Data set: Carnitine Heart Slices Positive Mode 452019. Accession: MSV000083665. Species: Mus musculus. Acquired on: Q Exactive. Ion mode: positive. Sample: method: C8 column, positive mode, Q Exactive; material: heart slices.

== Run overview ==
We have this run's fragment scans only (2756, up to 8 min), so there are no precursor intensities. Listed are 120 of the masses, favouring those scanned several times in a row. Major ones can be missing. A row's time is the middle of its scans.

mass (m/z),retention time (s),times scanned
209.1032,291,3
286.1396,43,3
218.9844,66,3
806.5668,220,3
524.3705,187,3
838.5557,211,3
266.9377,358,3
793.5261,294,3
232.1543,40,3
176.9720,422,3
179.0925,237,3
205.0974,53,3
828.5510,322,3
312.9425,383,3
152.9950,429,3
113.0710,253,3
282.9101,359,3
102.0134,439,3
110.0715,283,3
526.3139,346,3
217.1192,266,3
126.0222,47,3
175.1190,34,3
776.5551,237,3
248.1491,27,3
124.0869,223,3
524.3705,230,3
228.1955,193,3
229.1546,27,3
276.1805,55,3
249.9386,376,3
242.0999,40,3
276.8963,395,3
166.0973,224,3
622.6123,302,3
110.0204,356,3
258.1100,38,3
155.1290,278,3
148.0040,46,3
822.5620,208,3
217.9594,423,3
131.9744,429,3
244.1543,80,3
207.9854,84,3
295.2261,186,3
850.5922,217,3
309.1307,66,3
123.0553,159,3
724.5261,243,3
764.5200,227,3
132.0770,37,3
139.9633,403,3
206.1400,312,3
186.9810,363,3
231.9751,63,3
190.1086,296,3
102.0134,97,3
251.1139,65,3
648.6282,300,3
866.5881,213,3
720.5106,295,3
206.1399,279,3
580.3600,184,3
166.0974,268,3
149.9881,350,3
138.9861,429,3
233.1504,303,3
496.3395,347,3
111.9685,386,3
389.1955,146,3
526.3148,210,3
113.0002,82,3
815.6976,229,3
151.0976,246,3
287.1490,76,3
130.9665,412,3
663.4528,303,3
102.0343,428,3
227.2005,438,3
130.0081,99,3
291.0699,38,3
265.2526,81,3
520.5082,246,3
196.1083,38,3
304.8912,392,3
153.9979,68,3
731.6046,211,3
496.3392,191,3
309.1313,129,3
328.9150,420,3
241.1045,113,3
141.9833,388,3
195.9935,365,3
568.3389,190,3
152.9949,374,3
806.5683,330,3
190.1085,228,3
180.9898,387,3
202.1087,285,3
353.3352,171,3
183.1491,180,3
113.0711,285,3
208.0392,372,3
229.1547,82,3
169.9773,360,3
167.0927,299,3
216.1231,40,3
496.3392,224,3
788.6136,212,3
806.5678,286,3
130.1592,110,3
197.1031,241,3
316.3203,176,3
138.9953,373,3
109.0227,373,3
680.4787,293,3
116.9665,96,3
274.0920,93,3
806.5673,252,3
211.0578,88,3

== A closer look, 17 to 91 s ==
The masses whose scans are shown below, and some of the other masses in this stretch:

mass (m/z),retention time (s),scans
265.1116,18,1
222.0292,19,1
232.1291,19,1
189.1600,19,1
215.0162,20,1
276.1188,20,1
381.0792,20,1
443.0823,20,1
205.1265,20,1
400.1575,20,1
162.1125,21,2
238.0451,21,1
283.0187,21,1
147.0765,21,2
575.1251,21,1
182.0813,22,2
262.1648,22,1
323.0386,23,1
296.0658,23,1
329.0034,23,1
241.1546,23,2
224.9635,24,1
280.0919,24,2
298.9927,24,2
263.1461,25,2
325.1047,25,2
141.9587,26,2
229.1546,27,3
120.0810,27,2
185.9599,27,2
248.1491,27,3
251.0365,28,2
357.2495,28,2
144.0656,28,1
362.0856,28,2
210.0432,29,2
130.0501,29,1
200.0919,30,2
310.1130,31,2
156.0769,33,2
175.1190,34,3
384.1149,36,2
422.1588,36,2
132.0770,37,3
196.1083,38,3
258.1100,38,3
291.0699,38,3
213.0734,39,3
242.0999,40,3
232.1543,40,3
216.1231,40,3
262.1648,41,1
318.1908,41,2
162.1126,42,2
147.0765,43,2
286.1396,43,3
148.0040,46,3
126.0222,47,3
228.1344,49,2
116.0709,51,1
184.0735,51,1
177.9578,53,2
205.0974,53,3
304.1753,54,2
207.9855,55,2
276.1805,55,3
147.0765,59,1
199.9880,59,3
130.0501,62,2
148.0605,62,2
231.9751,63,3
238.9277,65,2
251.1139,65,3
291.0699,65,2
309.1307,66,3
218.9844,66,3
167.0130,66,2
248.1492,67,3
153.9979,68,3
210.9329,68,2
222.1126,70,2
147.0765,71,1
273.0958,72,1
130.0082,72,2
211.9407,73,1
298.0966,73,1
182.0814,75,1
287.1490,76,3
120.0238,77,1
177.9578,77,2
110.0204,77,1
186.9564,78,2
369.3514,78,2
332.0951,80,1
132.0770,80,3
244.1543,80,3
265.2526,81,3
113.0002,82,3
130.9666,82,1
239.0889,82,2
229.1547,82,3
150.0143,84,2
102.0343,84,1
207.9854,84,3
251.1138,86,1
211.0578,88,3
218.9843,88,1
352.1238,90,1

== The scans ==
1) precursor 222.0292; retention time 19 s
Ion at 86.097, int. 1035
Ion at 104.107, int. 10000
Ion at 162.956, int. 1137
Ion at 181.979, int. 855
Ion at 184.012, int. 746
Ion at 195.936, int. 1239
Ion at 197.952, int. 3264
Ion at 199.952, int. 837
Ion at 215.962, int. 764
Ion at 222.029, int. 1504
Likely Phosphocholine, C[N+](C)(C)CCOP(=O)([O-])O (C5H14NO4P, [M+K]+). Confidence 0.77.
Possible structures for C5H14NO4P [M+K]+ (probability):
Phosphocholine, C[N+](C)(C)CCOP(=O)([O-])O 0.77
something else 0.23
Peak formulas, by exact mass:
86.097 C5H12N+
104.107 C5H14NO+ choline
162.956 C2H5KO4P+
222.029 C5H14KNO4P+ (precursor)

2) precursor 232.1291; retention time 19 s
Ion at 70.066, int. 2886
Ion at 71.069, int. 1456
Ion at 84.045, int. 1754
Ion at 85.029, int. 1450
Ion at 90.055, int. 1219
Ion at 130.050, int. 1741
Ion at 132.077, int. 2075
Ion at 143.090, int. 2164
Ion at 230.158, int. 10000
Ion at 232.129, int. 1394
Ion formula probably C9H18N3O4+. This spectrum alone may not be enough to confirm it.

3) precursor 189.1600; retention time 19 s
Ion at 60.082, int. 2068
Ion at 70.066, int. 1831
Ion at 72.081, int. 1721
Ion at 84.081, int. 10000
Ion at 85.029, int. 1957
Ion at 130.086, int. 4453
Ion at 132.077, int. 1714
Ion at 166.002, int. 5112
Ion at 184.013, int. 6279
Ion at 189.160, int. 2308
Ion formula probably C9H21N2O2+. Confidence 0.73.
Peak formulas, by exact mass:
60.082 C3H10N+
70.066 C4H8N+
72.081 C4H10N+
84.081 C5H10N+
85.029 C4H5O2+
130.086 C6H12NO2+
189.160 C9H21N2O2+ (precursor)

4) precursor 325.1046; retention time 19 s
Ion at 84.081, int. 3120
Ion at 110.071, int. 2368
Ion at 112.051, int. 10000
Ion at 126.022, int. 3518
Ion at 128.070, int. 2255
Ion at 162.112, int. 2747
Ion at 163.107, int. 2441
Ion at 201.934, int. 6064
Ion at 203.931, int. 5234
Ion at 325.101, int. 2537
Low-mass fragments fit 112.051 C4H6N3O+, 110.071 C5H8N3+, 84.081 C5H10N+. Commonly read as 110.071 (histidine immonium), 84.081 (lysine or pipecolate immonium), though other structures fit.

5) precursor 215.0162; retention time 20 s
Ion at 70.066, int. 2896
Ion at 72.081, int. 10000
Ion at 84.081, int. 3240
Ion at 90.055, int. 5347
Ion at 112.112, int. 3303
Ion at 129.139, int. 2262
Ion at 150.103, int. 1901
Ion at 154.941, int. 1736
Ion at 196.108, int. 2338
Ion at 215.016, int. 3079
Unassigned.

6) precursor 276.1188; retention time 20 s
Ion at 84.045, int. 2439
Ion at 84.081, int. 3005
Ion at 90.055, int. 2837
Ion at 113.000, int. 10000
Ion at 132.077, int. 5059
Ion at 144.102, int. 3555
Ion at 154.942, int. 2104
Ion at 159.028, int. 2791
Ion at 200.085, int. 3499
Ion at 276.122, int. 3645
Ion formula probably C10H18N3O6+. This spectrum alone may not be enough to confirm it.

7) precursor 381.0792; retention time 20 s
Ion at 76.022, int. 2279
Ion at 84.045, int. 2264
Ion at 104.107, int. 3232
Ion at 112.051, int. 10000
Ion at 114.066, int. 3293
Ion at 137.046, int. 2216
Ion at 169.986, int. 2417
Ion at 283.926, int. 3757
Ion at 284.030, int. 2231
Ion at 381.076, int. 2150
Reads as inorganic or metal-containing ion. This scan alone may not settle the call. Confidence 0.78.

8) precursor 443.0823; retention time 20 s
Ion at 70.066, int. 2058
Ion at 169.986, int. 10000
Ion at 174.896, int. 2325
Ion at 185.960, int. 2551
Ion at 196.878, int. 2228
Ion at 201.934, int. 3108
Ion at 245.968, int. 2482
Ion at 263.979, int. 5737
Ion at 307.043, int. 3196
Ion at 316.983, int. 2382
Reads as inorganic or metal-containing ion. This scan alone may not settle the call. Confidence 0.78.

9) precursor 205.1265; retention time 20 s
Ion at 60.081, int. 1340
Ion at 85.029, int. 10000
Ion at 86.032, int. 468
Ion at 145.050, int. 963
Composition C9H18NO4+; not identified further. The selected precursor is its M+1 isotope peak. Confidence 0.98.

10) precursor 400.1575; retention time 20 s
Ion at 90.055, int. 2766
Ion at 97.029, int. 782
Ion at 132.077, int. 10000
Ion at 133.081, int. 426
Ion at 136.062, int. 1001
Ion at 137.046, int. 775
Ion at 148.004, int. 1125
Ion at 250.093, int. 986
Low-mass fragments fit 97.029 C5H5O2+, 90.055 C3H8NO2+.

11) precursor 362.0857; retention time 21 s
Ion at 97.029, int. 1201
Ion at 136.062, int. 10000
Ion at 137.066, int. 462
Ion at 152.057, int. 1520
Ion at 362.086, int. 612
C11H17N5O7P+; most likely C11H16N5O7P as [M+H]+. No structure assigned. Confidence 0.92.
Peak formulas, by exact mass:
97.029 C5H5O2+
362.086 C11H17N5O7P+ (precursor)

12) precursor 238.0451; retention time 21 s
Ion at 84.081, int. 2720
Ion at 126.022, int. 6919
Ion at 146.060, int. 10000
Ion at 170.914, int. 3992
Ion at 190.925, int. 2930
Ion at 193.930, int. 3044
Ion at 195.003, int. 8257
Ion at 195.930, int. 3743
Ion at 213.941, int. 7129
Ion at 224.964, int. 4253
Composition C5H14NNaO6P+; not identified further. This scan alone may not settle the call. Much of the strong signal is not assigned to this ion.

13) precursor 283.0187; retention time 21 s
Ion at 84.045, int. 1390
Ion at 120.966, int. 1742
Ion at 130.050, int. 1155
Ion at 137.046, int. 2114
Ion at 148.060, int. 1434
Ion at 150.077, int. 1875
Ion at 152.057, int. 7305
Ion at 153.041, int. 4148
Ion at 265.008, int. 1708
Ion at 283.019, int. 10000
C6H13NaO9P+; most likely C6H13O9P as [M+Na]+. No structure assigned.

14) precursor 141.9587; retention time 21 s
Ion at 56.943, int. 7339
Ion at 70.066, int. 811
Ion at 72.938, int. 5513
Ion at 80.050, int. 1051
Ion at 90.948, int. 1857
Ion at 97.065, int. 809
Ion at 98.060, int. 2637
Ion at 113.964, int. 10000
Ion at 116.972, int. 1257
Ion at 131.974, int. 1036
Reads as inorganic or metal-containing ion. Confidence 0.80.

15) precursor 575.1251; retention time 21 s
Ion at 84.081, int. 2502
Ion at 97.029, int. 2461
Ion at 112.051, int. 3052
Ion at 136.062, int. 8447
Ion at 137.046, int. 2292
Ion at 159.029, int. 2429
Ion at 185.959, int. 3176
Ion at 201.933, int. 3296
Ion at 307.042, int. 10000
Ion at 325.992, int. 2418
Low-mass fragments fit 97.029 C5H5O2+, 84.081 C5H10N+. Commonly read as 84.081 (lysine or pipecolate immonium), though other structures fit.

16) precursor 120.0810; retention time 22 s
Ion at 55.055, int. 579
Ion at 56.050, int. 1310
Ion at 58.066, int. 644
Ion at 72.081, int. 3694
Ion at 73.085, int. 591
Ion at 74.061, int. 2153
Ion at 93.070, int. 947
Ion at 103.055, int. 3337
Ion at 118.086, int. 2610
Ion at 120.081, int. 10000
Composition C8H10N+; not identified further.

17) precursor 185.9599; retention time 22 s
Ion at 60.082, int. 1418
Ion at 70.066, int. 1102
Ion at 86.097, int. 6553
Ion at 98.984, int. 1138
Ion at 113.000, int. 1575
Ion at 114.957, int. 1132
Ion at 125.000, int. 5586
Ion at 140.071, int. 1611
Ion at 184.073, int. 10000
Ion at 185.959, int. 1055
Reads as inorganic or metal-containing ion. This scan alone may not settle the call. Confidence 0.78.

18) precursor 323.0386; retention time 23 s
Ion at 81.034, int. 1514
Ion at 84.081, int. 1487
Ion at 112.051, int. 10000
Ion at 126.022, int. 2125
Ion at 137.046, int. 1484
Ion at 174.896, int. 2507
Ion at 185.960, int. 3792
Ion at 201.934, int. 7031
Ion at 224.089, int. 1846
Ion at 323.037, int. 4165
Low-mass fragments fit 112.051 C4H6N3O+, 84.081 C5H10N+, 81.034 C5H5O+.

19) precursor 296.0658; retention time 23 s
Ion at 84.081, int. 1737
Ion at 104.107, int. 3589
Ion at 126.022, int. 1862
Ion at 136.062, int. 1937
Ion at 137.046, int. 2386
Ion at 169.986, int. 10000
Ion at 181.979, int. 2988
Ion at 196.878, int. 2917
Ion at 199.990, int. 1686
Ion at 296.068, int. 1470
Ion formula probably C8H20KNO6P+. This scan alone may not settle the call.

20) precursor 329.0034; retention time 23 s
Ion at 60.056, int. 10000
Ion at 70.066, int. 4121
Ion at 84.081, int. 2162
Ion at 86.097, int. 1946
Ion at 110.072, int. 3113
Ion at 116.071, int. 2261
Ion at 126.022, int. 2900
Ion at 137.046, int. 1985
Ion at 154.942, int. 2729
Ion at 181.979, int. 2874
Low-mass fragments fit 116.071 C5H10NO2+, 110.072 C5H8N3+, 86.097 C5H12N+, 84.081 C5H10N+, 70.066 C4H8N+. Commonly read as 110.072 (histidine immonium), 84.081 (lysine or pipecolate immonium), 70.066 (proline immonium), though other structures fit.

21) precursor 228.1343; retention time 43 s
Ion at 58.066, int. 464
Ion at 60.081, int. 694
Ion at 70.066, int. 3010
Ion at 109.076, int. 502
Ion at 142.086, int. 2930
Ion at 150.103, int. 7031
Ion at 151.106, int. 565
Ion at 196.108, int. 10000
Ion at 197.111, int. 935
Mass differences fit CH4O to 196.108. Low-mass fragments fit 150.103 C8H12N3+, 109.076 C6H9N2+, 70.066 C4H8N+, 60.081 C3H10N+. Commonly read as 70.066 (proline immonium), though other structures fit. Ranked ion formulas (unconfirmed): C10H18N3O3+ 0.33.

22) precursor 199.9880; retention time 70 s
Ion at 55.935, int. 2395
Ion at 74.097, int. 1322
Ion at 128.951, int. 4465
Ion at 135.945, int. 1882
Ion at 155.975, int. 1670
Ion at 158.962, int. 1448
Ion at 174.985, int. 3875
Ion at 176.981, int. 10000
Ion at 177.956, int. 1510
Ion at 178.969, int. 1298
Reads as inorganic or metal-containing ion. Confidence 0.80.

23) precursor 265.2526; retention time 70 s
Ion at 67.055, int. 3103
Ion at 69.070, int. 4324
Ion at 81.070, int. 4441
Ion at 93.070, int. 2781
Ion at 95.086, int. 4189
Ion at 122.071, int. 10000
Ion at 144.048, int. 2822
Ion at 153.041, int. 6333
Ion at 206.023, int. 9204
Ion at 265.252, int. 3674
Composition C18H33O+; not identified further.

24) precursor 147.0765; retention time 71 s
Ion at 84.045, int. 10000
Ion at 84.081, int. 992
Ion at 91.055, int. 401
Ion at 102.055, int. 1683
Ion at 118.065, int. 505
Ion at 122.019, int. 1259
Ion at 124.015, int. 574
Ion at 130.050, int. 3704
Likely Glutamine, NC(=O)CCC(N)C(=O)O (C5H10N2O3, [M+H]+). Confidence 0.87.
Possible structures for C5H10N2O3 [M+H]+ (probability):
Glutamine, NC(=O)CCC(N)C(=O)O 0.87
something else 0.13
Peak formulas, by exact mass:
84.045 C4H6NO+
102.055 C4H8NO2+
130.050 C5H8NO3+

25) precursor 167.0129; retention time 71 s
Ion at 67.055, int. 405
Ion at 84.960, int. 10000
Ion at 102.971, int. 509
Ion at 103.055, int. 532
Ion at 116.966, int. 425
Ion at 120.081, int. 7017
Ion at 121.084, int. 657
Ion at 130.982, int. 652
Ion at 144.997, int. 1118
Probably not a sample metabolite as such: calcium adduct ion, CaC5H7N2O2+. This scan alone may not settle the call. Confidence 0.84.

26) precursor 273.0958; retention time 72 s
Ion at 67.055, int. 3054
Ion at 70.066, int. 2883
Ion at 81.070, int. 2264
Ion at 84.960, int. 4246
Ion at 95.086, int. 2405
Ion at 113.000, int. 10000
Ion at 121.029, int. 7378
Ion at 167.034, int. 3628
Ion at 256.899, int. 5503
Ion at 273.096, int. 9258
C11H14N4NaO3+; most likely C11H14N4O3 as [M+Na]+. No structure assigned. Another ion of the same compound would help confirm this. Confidence 0.75.
Peak formulas, by exact mass:
67.055 C5H7+
70.066 C4H8N+
81.070 C6H9+
95.086 C7H11+
121.029 C7H5O2+
167.034 C7H4N4Na+
273.096 C11H14N4NaO3+ (precursor)

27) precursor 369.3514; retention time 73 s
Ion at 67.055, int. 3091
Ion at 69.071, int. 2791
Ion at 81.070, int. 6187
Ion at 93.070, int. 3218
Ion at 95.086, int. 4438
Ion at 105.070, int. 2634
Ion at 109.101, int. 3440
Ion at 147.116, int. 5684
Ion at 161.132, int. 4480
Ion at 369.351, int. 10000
Low-mass fragments fit 161.132 C12H17+, 147.116 C11H15+, 109.101 C8H13+, 105.070 C8H9+, 95.086 C7H11+, 93.070 C7H9+, 81.070 C6H9+, 69.071 C5H9+, 67.055 C5H7+.

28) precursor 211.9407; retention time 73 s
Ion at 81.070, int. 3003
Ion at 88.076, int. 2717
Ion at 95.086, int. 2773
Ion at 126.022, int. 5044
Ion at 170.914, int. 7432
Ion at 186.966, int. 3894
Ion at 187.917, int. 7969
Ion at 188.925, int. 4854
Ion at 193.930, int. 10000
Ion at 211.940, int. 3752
Mass differences fit H2O to 193.930.

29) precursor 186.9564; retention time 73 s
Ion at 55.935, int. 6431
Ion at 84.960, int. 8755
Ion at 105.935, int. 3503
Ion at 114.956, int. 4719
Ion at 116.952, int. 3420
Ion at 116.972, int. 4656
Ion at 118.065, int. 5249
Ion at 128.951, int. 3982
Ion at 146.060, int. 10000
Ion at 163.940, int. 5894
Reads as inorganic or metal-containing ion. Confidence 0.80.

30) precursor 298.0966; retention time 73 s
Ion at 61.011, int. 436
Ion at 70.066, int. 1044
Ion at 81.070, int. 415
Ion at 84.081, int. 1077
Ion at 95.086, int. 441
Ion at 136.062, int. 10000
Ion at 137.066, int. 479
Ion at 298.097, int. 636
Likely 5'-methylthioadenosine, CSCC1OC(n2cnc3c(N)ncnc32)C(O)C1O (C11H15N5O3S, [M+H]+). Confidence 0.80.
Possible structures for C11H15N5O3S [M+H]+ (probability):
5'-methylthioadenosine, CSCC1OC(n2cnc3c(N)ncnc32)C(O)C1O 0.80
something else 0.20
Peak formulas, by exact mass:
61.011 C2H5S+
70.066 C4H8N+
81.070 C6H9+
84.081 C5H10N+
95.086 C7H11+
136.062 C5H6N5+ protonated adenine
298.097 C11H16N5O3S+ (precursor)

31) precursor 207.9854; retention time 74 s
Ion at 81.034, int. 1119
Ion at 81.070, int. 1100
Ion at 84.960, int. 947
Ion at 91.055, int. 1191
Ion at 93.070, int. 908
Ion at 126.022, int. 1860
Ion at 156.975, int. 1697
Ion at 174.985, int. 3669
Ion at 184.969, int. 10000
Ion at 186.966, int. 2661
No confident match or formula.

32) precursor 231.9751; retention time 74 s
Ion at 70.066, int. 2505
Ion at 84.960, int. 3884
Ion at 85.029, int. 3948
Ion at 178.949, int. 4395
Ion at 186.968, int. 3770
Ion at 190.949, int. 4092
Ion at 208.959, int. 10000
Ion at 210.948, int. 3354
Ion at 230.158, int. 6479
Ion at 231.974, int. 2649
Reads as inorganic or metal-containing ion. This scan alone may not settle the call. Confidence 0.78.

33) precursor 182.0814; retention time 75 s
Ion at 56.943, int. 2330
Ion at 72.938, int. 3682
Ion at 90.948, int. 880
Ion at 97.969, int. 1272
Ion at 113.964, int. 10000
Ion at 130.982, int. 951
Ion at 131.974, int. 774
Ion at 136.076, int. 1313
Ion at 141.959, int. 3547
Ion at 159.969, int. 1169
Composition C9H12NO3+; not identified further. This scan alone may not settle the call. Much of the strong signal is not assigned to this ion.

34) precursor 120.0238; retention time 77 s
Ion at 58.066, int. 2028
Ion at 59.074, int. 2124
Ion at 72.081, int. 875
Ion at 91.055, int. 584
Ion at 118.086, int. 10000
Unknown.

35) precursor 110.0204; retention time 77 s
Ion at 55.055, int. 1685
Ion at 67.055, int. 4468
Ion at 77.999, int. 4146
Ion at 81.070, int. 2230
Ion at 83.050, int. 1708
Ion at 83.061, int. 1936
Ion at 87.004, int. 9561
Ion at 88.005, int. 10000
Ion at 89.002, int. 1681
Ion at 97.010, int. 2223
Unknown.

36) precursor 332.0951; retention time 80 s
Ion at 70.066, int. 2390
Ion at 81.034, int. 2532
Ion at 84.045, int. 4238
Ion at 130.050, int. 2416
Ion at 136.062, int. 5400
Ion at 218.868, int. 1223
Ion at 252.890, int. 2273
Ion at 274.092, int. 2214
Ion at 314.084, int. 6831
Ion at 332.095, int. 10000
Ion formula probably C11H19NNaO9+. This scan alone may not settle the call. Confidence 0.74.
Peak formulas, by exact mass:
70.066 C4H8N+
81.034 C5H5O+
84.045 C4H6NO+
130.050 C5H8NO3+
314.084 C11H17NNaO8+
332.095 C11H19NNaO9+ (precursor)

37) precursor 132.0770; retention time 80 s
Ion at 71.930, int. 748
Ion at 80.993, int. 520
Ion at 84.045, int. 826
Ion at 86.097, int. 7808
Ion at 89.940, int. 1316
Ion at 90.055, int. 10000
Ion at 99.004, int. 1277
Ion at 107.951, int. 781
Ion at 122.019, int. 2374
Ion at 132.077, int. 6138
Likely Creatine, CN(CC(=O)O)C(=N)N (C4H9N3O2, [M+H]+).

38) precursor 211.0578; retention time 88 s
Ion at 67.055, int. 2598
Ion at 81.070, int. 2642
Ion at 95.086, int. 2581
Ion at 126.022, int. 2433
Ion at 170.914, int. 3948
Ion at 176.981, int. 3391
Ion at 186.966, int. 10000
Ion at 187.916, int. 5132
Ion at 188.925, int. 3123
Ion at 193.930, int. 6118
Low-mass fragments fit 81.070 C6H9+, 67.055 C5H7+.

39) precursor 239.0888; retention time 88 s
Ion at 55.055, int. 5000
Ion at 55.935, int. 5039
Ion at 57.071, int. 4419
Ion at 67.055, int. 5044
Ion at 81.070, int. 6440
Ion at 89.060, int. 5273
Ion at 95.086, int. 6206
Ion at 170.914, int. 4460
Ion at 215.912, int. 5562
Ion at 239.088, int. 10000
Ion formula probably C10H16NaO5+. This spectrum alone may not be enough to confirm it. Confidence 0.52.
Peak formulas, by exact mass:
55.055 C4H7+
57.071 C4H9+
67.055 C5H7+
81.070 C6H9+
89.060 C4H9O2+
95.086 C7H11+
239.088 C10H16NaO5+ (precursor)

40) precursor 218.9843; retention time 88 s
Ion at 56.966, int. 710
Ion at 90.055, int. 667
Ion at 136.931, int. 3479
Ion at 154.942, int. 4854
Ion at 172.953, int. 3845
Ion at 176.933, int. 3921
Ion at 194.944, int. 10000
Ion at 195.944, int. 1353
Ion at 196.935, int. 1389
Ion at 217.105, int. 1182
Reads as inorganic or metal-containing ion. Confidence 0.80.

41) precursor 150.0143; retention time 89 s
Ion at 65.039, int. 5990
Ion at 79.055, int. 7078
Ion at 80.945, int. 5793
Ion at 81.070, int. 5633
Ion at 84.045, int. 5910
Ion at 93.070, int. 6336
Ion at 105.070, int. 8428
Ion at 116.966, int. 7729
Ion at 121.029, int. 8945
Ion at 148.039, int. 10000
Unassigned.

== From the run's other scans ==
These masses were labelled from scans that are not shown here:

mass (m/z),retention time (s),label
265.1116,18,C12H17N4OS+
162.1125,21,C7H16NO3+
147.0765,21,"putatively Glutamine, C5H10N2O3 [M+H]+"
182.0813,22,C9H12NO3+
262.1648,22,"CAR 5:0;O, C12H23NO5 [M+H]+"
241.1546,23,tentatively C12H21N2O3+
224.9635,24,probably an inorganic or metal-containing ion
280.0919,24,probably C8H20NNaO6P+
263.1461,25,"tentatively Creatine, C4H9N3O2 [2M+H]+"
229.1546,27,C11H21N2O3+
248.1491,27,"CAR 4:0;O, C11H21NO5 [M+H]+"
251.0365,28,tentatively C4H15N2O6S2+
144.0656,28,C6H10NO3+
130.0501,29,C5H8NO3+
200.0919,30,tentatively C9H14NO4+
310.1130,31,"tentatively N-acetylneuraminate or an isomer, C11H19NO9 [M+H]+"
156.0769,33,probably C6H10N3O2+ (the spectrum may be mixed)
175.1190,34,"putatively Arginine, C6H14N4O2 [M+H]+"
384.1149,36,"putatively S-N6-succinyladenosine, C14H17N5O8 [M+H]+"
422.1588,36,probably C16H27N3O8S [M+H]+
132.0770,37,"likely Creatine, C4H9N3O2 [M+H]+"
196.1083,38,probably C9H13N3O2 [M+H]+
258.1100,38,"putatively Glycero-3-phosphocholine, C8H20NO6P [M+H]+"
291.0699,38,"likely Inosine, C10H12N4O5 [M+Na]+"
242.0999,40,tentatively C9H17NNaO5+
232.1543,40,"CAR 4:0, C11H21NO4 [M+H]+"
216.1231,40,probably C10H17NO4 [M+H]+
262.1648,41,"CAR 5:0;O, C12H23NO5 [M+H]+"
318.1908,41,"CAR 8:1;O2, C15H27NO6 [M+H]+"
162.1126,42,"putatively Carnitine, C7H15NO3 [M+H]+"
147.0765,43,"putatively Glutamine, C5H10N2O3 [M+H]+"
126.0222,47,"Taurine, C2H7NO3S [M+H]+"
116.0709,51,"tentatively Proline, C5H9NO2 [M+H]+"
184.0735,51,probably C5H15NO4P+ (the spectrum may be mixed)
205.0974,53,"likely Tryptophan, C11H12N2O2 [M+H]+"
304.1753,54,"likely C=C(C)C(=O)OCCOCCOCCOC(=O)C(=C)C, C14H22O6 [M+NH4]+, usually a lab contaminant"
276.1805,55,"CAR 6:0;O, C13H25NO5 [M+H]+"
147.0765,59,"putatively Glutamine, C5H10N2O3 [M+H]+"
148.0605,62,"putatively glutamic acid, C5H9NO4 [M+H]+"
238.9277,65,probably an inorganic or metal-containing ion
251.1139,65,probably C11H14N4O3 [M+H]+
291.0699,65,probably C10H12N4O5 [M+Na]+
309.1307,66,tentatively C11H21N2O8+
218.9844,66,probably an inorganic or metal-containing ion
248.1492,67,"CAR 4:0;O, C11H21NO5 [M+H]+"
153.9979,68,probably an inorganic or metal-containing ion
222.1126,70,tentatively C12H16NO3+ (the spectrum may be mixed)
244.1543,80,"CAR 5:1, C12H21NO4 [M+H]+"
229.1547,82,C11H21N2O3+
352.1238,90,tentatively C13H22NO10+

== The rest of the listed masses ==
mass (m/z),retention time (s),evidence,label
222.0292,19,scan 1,"likely Phosphocholine, C5H14NO4P [M+K]+"
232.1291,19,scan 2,tentatively C9H18N3O4+
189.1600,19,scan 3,tentatively C9H21N2O2+
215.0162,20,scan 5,unknown
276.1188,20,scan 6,tentatively C10H18N3O6+
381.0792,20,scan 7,probably an inorganic or metal-containing ion
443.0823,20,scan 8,probably an inorganic or metal-containing ion
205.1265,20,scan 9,perhaps an isotope peak of C9H18NO4+
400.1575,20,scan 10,unknown
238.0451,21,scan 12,probably C5H14NNaO6P+ (the spectrum may be mixed)
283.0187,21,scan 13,probably C6H13O9P [M+Na]+
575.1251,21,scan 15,unknown
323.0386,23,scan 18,unknown
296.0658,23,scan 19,tentatively C8H20KNO6P+
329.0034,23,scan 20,unknown
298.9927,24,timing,probably [M+K]+ of the molecule that gives 283.0187 (C6H13O9P)
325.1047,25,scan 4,unknown
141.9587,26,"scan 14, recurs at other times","probably an inorganic or metal-containing ion (perhaps background, or a peak's tail)"
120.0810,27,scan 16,probably C8H10N+
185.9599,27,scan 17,probably an inorganic or metal-containing ion
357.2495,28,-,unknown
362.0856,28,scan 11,probably C11H16N5O7P [M+H]+
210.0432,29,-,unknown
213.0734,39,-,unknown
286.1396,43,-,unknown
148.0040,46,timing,probably [M+Na]+ of the molecule that gives 126.0222 (Taurine)
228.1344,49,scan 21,unknown
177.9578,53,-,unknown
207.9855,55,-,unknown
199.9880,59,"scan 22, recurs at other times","probably an inorganic or metal-containing ion (perhaps background, or a peak's tail)"
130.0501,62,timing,probably [M+H-NH3]+ of the molecule that gives 147.0765 (putatively Glutamine)
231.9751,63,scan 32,probably an inorganic or metal-containing ion
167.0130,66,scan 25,probably a calcium adduct ion
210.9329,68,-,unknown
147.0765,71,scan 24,"likely Glutamine, C5H10N2O3 [M+H]+"
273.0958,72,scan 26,probably C11H14N4O3 [M+Na]+
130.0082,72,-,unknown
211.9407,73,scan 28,unknown
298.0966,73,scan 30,"likely 5'-methylthioadenosine, C11H15N5O3S [M+H]+"
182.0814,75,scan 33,probably C9H12NO3+ (the spectrum may be mixed)
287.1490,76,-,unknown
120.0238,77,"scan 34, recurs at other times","unknown (perhaps background, or a peak's tail)"
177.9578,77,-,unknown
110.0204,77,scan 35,unknown
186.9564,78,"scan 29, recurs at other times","probably an inorganic or metal-containing ion (perhaps background, or a peak's tail)"
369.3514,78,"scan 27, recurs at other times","unknown (perhaps background, or a peak's tail)"
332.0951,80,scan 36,tentatively C11H19NNaO9+
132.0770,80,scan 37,"likely Creatine, C4H9N3O2 [M+H]+"
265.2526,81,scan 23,probably C18H33O+
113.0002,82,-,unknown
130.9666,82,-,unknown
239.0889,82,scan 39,tentatively C10H16NaO5+
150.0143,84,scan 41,unknown
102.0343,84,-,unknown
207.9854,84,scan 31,unknown
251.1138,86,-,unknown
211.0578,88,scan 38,unknown
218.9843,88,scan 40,probably an inorganic or metal-containing ion

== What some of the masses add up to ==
- At 21 s, 2 masses probably come from one molecule, C6H13O9P: 283.0187 [M+Na]+ and 298.9927 [M+K]+.
- At 47 s, 2 masses probably come from one molecule, Taurine (C2H7NO3S): 126.0222 [M+H]+ and 148.0040 [M+Na]+.
- At 59 s, 2 masses probably come from one molecule, putatively Glutamine (C5H10N2O3): 147.0765 [M+H]+ and 130.0501 [M+H-NH3]+.